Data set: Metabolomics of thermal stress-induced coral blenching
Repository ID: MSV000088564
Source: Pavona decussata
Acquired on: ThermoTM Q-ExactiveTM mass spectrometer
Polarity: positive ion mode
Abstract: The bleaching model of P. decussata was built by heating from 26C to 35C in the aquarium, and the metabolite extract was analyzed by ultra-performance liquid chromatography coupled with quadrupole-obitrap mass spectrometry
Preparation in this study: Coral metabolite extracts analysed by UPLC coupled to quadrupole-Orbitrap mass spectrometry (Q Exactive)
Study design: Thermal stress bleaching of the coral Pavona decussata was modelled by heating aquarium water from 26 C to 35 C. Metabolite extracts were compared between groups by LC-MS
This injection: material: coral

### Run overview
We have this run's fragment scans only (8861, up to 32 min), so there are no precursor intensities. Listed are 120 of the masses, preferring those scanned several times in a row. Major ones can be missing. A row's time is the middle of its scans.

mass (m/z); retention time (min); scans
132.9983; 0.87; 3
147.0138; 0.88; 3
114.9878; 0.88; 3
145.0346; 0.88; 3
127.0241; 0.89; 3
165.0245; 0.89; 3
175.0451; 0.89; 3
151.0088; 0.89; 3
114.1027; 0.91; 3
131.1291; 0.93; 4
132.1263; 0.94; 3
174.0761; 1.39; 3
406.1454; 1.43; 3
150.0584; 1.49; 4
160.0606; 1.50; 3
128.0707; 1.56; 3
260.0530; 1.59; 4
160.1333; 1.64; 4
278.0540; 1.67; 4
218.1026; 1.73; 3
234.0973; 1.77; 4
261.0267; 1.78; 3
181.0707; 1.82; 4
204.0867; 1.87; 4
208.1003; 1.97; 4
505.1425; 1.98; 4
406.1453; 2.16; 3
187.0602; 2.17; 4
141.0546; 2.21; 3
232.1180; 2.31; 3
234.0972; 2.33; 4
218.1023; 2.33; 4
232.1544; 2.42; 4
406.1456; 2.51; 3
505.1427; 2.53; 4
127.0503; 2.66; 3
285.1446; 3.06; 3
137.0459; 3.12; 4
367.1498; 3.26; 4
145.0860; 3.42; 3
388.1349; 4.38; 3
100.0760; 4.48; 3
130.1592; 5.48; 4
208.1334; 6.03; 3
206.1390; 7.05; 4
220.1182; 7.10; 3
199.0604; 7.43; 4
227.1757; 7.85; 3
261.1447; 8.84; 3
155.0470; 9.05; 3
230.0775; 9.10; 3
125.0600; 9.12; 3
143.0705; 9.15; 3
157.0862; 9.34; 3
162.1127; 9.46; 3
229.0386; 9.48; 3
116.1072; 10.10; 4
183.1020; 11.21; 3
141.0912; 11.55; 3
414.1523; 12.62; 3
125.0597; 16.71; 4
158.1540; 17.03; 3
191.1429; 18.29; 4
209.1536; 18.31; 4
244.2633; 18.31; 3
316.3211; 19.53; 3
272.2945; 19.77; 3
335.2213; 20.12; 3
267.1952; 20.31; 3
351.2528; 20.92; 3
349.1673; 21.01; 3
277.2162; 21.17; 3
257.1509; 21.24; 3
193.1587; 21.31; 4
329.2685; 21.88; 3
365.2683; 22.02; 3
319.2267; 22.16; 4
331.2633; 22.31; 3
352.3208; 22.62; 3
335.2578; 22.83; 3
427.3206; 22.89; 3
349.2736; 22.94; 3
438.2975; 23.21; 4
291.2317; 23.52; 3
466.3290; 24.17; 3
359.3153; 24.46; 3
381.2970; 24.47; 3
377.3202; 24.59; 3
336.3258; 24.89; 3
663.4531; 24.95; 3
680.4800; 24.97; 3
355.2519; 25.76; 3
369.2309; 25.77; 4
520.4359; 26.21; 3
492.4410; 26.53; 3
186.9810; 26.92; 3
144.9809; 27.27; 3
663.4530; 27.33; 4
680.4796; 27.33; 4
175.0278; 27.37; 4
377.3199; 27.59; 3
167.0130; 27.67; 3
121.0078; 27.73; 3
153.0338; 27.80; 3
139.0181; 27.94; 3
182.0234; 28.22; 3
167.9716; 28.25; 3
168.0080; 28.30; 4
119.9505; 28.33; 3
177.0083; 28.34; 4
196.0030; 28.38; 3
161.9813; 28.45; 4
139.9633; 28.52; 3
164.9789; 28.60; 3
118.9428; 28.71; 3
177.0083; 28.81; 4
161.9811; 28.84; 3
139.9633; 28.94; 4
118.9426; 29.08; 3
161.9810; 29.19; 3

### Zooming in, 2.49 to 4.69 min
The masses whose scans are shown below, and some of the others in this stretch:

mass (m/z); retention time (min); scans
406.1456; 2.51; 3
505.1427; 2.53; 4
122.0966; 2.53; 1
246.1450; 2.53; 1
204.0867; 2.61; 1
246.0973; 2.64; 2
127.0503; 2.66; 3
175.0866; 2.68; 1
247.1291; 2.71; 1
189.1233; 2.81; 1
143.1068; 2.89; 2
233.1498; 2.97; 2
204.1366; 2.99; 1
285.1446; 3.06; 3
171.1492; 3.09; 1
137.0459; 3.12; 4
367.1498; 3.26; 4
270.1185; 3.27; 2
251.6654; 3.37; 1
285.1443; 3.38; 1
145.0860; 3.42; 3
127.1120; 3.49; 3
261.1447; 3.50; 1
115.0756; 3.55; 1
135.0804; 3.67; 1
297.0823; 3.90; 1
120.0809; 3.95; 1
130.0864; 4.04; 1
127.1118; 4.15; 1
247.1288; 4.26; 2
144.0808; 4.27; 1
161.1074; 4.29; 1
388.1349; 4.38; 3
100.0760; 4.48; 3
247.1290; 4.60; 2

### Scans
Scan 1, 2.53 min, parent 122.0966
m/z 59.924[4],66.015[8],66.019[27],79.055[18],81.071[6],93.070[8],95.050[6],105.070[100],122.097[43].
The ion is C8H12N+. Class: Benzene and substituted derivatives.
Peak formulas, by exact mass: m/z 79.055 C6H7+ (C2H5N lost) | m/z 81.071 C6H9+ (C2H3N lost) | m/z 93.070 C7H9+ (CH3N lost) | m/z 105.070 C8H9+ (NH3 lost) | m/z 122.097 C8H12N+ (precursor)

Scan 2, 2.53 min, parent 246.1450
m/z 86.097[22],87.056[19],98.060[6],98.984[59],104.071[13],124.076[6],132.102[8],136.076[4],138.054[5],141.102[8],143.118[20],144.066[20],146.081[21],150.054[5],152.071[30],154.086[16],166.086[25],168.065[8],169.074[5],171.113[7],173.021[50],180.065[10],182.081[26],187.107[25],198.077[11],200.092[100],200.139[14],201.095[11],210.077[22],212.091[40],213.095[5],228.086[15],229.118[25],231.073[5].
C10H20N3O4+; most likely C10H19N3O4 as [M+H]+. No structure assigned. Class: Carboxylic acids and derivatives.
Peak formulas, by exact mass: m/z 86.097 C5H12N+ (C5H8N2O4 lost) | m/z 87.056 C3H7N2O+ (C7H13NO3 lost) | m/z 98.060 C5H8NO+ (C5H12N2O3 lost) | m/z 104.071 C4H10NO2+ (C6H10N2O2 lost) | m/z 124.076 C7H10NO+ (C3H10N2O3 lost) | m/z 132.102 C6H14NO2+ (C4H6N2O2 lost) | m/z 136.076 C8H10NO+ | m/z 141.102 C7H13N2O+ (C3H7NO3 lost) | m/z 143.118 C7H15N2O+ (C3H5NO3 lost) | m/z 144.066 C6H10NO3+ (C4H10N2O lost) | m/z 146.081 C6H12NO3+ (C4H8N2O lost) | m/z 152.071 C8H10NO2+ | m/z 154.086 C8H12NO2+ (C2H8N2O2 lost) | m/z 166.086 C9H12NO2+ | m/z 168.065 C8H10NO3+ | m/z 171.113 C8H15N2O2+ (C2H5NO2 lost) | m/z 182.081 C9H12NO3+ | m/z 187.107 C8H15N2O3+ (C2H5NO lost) | m/z 200.092 C9H14NO4+ (CH6N2 lost) | m/z 200.139 C9H18N3O2+ (CH2O2 lost)

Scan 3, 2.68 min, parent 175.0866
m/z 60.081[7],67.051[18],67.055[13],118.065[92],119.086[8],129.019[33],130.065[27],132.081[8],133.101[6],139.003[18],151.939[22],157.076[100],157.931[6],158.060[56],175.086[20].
C10H11N2O+; most likely C10H10N2O as [M+H]+. No structure assigned.
Peak formulas, by exact mass: m/z 67.055 C5H7+ (C5H4N2O lost) | m/z 118.065 C8H8N+ (C2H3NO lost) | m/z 119.086 C9H11+ (CN2O lost) | m/z 130.065 C9H8N+ (CH3NO lost) | m/z 132.081 C9H10N+ (HNCO lost) | m/z 157.076 C10H9N2+ (H2O lost) | m/z 158.060 C10H8NO+ (NH3 lost) | m/z 175.086 C10H11N2O+ (precursor)
Chance of each structure for C10H10N2O [M+H]+: 2-amino-1-(1H-indol-3-yl)ethanone, NCC(=O)c1c[nH]c2ccccc12 0.33 | something else 0.67

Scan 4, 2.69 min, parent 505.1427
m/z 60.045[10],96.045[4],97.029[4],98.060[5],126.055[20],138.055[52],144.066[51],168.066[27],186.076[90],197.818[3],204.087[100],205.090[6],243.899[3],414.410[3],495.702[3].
C16H30N2O14P+; most likely C16H29N2O14P as [M+H]+. No structure assigned. Class: Organooxygen compounds.
Peak formulas, by exact mass: m/z 60.045 C2H6NO+ | m/z 96.045 C5H6NO+ | m/z 98.060 C5H8NO+ | m/z 126.055 C6H8NO2+ | m/z 138.055 C7H8NO2+ | m/z 144.066 C6H10NO3+ | m/z 168.066 C8H10NO3+ | m/z 186.076 C8H12NO4+ | m/z 204.087 C8H14NO5+
Chance of each structure for C16H29N2O14P [M+H]+: CC(=O)NC1C(OP(=O)(O)OC2OC(CO)C(O)C(O)C2NC(C)=O)OC(CO)C(O)C1O 0.22 | something else 0.78

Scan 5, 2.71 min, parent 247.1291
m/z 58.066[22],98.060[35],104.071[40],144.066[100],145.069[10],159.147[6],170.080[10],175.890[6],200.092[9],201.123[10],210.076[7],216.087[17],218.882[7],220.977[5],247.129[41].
C10H19N2O5+; most likely C10H18N2O5 as [M+H]+. No structure assigned. Class: Carboxylic acids and derivatives.
Peak formulas, by exact mass: m/z 58.066 C3H8N+ (C7H11NO5 lost) | m/z 98.060 C5H8NO+ (C5H11NO4 lost) | m/z 104.071 C4H10NO2+ (C6H9NO3 lost) | m/z 144.066 C6H10NO3+ (C4H9NO2 lost) | m/z 200.092 C9H14NO4+ (CH5NO lost) | m/z 201.123 C9H17N2O3+ (CH2O2 lost) | m/z 216.087 C9H14NO5+ (CH5N lost) | m/z 247.129 C10H19N2O5+ (precursor)
Chance of each structure for C10H18N2O5 [M+H]+: CCC(NC(=O)CCC(NC)C(=O)O)C(=O)O (in silico) 0.14 | something else 0.86

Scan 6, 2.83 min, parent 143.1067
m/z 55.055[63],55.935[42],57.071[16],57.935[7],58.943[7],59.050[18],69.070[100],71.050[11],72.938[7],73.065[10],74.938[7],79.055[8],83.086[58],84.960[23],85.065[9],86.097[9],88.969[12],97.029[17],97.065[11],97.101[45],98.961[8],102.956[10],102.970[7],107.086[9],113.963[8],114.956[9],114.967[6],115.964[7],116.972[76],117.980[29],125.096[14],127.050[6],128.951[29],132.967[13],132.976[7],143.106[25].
C8H15O2+; most likely C8H14O2 as [M+H]+. No structure assigned.
Peak formulas, by exact mass: m/z 55.055 C4H7+ (C4H8O2 lost) | m/z 57.071 C4H9+ (C4H6O2 lost) | m/z 59.050 C3H7O+ (C5H8O lost) | m/z 69.070 C5H9+ (C3H6O2 lost) | m/z 71.050 C4H7O+ (C4H8O lost) | m/z 73.065 C4H9O+ (C4H6O lost) | m/z 79.055 C6H7+ | m/z 83.086 C6H11+ (C2H4O2 lost) | m/z 85.065 C5H9O+ (C3H6O lost) | m/z 97.065 C6H9O+ (C2H6O lost) | m/z 97.101 C7H13+ (CH2O2 lost) | m/z 107.086 C8H11+ (2 H2O lost) | m/z 125.096 C8H13O+ (H2O lost) | m/z 143.106 C8H15O2+ (precursor)

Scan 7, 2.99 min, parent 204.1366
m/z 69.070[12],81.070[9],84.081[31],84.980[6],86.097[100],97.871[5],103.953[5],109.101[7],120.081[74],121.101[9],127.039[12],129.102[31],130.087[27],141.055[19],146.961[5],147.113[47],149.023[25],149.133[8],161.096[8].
By mass alone: 149.133 C11H17+, 121.101 C9H13+, 120.081 C8H10N+, 109.101 C8H13+, 86.097 C5H12N+, 84.081 C5H10N+, 81.070 C6H9+, 69.070 C5H9+. Formula: undetermined. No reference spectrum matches.

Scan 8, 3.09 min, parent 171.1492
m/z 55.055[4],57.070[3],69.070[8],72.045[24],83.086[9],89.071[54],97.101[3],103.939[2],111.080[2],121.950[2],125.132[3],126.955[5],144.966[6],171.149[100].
C9H19N2O+; most likely C9H18N2O as [M+H]+. No structure assigned.
Peak formulas, by exact mass: m/z 55.055 C4H7+ (C5H12N2O lost) | m/z 57.070 C4H9+ (C5H10N2O lost) | m/z 69.070 C5H9+ (C4H10N2O lost) | m/z 72.045 C3H6NO+ (C6H13N lost) | m/z 83.086 C6H11+ (C3H8N2O lost) | m/z 89.071 C3H9N2O+ (C6H10 lost) | m/z 97.101 C7H13+ (C2H6N2O lost) | m/z 111.080 C7H11O+ (C2H8N2 lost) | m/z 171.149 C9H19N2O+ (precursor)
Chance of each structure for C9H18N2O [M+H]+: 3-Cyclohexyl-1,1-dimethylurea, CN(C)C(=O)NC1CCCCC1 0.49 | something else 0.51

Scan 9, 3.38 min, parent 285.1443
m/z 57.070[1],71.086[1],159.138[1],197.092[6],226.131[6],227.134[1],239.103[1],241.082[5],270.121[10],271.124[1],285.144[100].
[M+H]+, C13H20N2O5, CC=CNC1=C(OC)C(=NCC(=O)O)CC(O)(CO)C1, Palythene [level 2] Could also be CCC=NC1=C(OC)C(=NCC(=O)O)CC(O)(CO)C1. Compound class: Organic acids and derivatives / Carboxylic acids and derivatives.
Peak formulas, by exact mass: m/z 197.092 C9H13N2O3+ (C4H8O2 lost) | m/z 226.131 C11H18N2O3+• | m/z 239.103 C11H15N2O4+ (C2H6O lost) | m/z 241.082 C10H13N2O5+ (C3H8 lost) | m/z 270.121 C12H18N2O5+• | m/z 285.144 C13H21N2O5+ (precursor)

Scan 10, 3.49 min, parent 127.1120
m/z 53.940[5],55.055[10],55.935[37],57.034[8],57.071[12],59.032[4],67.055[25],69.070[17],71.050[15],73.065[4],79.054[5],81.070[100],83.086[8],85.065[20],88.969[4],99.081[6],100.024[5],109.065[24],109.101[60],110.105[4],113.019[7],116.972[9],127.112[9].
C8H15O+; most likely C8H14O as [M+H]+. No structure assigned.
Peak formulas, by exact mass: m/z 55.055 C4H7+ (C4H8O lost) | m/z 57.034 C3H5O+ (C5H10 lost) | m/z 57.071 C4H9+ (C4H6O lost) | m/z 67.055 C5H7+ (C3H8O lost) | m/z 69.070 C5H9+ (C3H6O lost) | m/z 71.050 C4H7O+ (C4H8 lost) | m/z 73.065 C4H9O+ (C4H6 lost) | m/z 79.054 C6H7+ | m/z 81.070 C6H9+ (C2H6O lost) | m/z 83.086 C6H11+ (C2H4O lost) | m/z 85.065 C5H9O+ (C3H6 lost) | m/z 99.081 C6H11O+ (C2H4 lost) | m/z 109.101 C8H13+ (H2O lost) | m/z 127.112 C8H15O+ (precursor)

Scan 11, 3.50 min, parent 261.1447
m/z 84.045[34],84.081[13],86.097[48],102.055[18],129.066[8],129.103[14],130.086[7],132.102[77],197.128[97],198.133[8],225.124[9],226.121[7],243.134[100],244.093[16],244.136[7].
C11H21N2O5+; most likely C11H20N2O5 as [M+H]+. No structure assigned. Class: Carboxylic acids and derivatives.
Peak formulas, by exact mass: m/z 84.045 C4H6NO+ (C7H15NO4 lost) | m/z 84.081 C5H10N+ (C6H11NO5 lost) | m/z 86.097 C5H12N+ (C6H9NO5 lost) | m/z 102.055 C4H8NO2+ (C7H13NO3 lost) | m/z 129.066 C5H9N2O2+ (C6H12O3 lost) | m/z 129.103 C6H13N2O+ (C5H8O4 lost) | m/z 130.086 C6H12NO2+ (C5H9NO3 lost) | m/z 132.102 C6H14NO2+ (C5H7NO3 lost) | m/z 197.128 C10H17N2O2+ (CH2O2 + H2O lost) | m/z 225.124 C11H17N2O3+ (2 H2O lost) | m/z 243.134 C11H19N2O4+ (H2O lost)
Chance of each structure for C11H20N2O5 [M+H]+: Glu-Leu, CC(C)CC(NC(=O)C(N)CCC(=O)O)C(=O)O 0.34 | glutamylisoleucine, CCC(C)C(NC(=O)C(N)CCC(=O)O)C(=O)O 0.05 | something else 0.61

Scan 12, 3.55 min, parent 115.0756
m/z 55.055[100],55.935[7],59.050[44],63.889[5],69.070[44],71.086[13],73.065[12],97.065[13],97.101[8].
C6H11O2+; most likely C6H10O2 as [M+H]+. No structure assigned.
Peak formulas, by exact mass: m/z 55.055 C4H7+ (C2H4O2 lost) | m/z 59.050 C3H7O+ (C3H4O lost) | m/z 69.070 C5H9+ (CH2O2 lost) | m/z 71.086 C5H11+ (CO2 lost) | m/z 73.065 C4H9O+ (C2H2O lost) | m/z 97.065 C6H9O+ (H2O lost)

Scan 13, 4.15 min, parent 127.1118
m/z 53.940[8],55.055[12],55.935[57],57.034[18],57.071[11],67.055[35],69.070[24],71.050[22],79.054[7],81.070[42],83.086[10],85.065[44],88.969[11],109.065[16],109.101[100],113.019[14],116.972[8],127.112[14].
C8H15O+; most likely C8H14O as [M+H]+. No structure assigned.
Peak formulas, by exact mass: m/z 55.055 C4H7+ (C4H8O lost) | m/z 57.034 C3H5O+ (C5H10 lost) | m/z 57.071 C4H9+ (C4H6O lost) | m/z 67.055 C5H7+ (C3H8O lost) | m/z 69.070 C5H9+ (C3H6O lost) | m/z 71.050 C4H7O+ (C4H8 lost) | m/z 79.054 C6H7+ | m/z 81.070 C6H9+ (C2H6O lost) | m/z 83.086 C6H11+ (C2H4O lost) | m/z 85.065 C5H9O+ (C3H6 lost) | m/z 109.101 C8H13+ (H2O lost) | m/z 127.112 C8H15O+ (precursor)
Chance of each structure for C8H14O [M+H]+: Oct-1-en-3-one, C=CC(=O)CCCCC 0.28 | 5-Methyl-5-hepten-2-one, CC=C(C)CCC(C)=O 0.07 | 4-methylhept-3-enal, CCCC(C)=CCC=O 0.05 | 2-Propan-2-ylcyclopentan-1-one, CC(C)C1CCCC1=O 0.03 | something else 0.57

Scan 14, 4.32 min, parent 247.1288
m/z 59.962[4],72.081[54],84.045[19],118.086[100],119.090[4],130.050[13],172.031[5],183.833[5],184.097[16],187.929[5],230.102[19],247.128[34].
[M+H]+ of C10H18N2O5; best candidate, uncertain: gamma-glutamylvaline, CC(C)C(NC(=O)CCC(N)C(=O)O)C(=O)O. Class: Carboxylic acids and derivatives.
Peak formulas, by exact mass: m/z 72.081 C4H10N+ (C6H9NO5 lost) | m/z 84.045 C4H6NO+ (C6H13NO4 lost) | m/z 118.086 C5H12NO2+ (C5H7NO3 lost) | m/z 130.050 C5H8NO3+ (C5H11NO2 lost) | m/z 184.097 C9H14NO3+ (CH5NO2 lost) | m/z 247.128 C10H19N2O5+ (precursor)
Chance of each structure for C10H18N2O5 [M+H]+: gamma-glutamylvaline, CC(C)C(NC(=O)CCC(N)C(=O)O)C(=O)O 0.69 | 2-amino-5-[[(1S)-1-carboxybutyl]amino]-5-oxopentanoic acid, CCCC(NC(=O)CCC(N)C(=O)O)C(=O)O 0.04 | something else 0.27

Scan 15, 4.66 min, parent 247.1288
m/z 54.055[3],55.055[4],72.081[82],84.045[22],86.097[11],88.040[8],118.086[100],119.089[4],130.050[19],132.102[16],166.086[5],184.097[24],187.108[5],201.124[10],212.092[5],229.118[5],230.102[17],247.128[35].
[M+H]+ of C10H18N2O5; best candidate, uncertain: gamma-glutamylvaline, CC(C)C(NC(=O)CCC(N)C(=O)O)C(=O)O. Class: Carboxylic acids and derivatives.
Peak formulas, by exact mass: m/z 55.055 C4H7+ (C6H12N2O5 lost) | m/z 72.081 C4H10N+ (C6H9NO5 lost) | m/z 84.045 C4H6NO+ (C6H13NO4 lost) | m/z 86.097 C5H12N+ (C5H7NO5 lost) | m/z 88.040 C3H6NO2+ (C7H13NO3 lost) | m/z 118.086 C5H12NO2+ (C5H7NO3 lost) | m/z 130.050 C5H8NO3+ (C5H11NO2 lost) | m/z 132.102 C6H14NO2+ (C4H5NO3 lost) | m/z 166.086 C9H12NO2+ | m/z 184.097 C9H14NO3+ (CH5NO2 lost) | m/z 187.108 C8H15N2O3+ (C2H4O2 lost) | m/z 201.124 C9H17N2O3+ (CH2O2 lost) | m/z 212.092 C10H14NO4+ (H2O + NH3 lost) | m/z 230.102 C10H16NO5+ (NH3 lost) | m/z 247.128 C10H19N2O5+ (precursor)
Chance of each structure for C10H18N2O5 [M+H]+: gamma-glutamylvaline, CC(C)C(NC(=O)CCC(N)C(=O)O)C(=O)O 0.69 | 2-amino-5-[[(1S)-1-carboxybutyl]amino]-5-oxopentanoic acid, CCCC(NC(=O)CCC(N)C(=O)O)C(=O)O 0.04 | something else 0.27

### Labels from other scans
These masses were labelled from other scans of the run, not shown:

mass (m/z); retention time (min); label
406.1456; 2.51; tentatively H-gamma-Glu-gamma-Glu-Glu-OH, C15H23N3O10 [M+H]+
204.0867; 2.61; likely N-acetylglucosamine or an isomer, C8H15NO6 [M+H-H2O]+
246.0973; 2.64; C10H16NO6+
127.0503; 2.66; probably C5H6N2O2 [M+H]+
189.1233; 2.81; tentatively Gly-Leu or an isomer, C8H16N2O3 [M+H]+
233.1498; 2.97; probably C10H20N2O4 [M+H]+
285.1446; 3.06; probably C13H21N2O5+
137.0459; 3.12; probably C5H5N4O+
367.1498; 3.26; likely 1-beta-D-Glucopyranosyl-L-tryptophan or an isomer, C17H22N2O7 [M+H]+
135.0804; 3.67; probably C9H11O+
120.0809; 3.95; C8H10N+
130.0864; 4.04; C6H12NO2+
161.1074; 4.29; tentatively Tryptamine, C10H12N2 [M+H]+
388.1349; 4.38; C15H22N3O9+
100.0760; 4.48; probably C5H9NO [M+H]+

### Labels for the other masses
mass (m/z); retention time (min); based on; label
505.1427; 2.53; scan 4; probably C16H29N2O14P [M+H]+
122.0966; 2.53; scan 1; C8H12N+
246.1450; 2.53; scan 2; probably C10H19N3O4 [M+H]+
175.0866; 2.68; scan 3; probably C10H10N2O [M+H]+
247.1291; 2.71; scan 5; probably C10H18N2O5 [M+H]+
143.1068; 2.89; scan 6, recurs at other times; probably C8H14O2 [M+H]+ (perhaps background, or a peak's tail)
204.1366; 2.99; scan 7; unassigned
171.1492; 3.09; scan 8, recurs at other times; probably C9H18N2O [M+H]+ (perhaps background, or a peak's tail)
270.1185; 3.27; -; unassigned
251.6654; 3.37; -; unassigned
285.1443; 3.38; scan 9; putatively Palythene or an isomer, C13H20N2O5 [M+H]+
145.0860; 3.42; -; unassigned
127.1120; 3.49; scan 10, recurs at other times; probably C8H14O [M+H]+ (perhaps background, or a peak's tail)
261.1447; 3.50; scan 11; probably C11H20N2O5 [M+H]+
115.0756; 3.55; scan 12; probably C6H10O2 [M+H]+
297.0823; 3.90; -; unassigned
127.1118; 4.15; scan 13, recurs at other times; probably C8H14O [M+H]+ (perhaps background, or a peak's tail)
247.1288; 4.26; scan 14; tentatively gamma-glutamylvaline, C10H18N2O5 [M+H]+
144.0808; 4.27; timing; probably [M+H-NH3]+ of the molecule that gives 161.1074 (tentatively Tryptamine)
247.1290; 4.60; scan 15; tentatively gamma-glutamylvaline, C10H18N2O5 [M+H]+

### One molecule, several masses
- At 4.29 min, 2 masses probably come from one molecule, tentatively Tryptamine (C10H12N2): 161.1074 [M+H]+ and 144.0808 [M+H-NH3]+.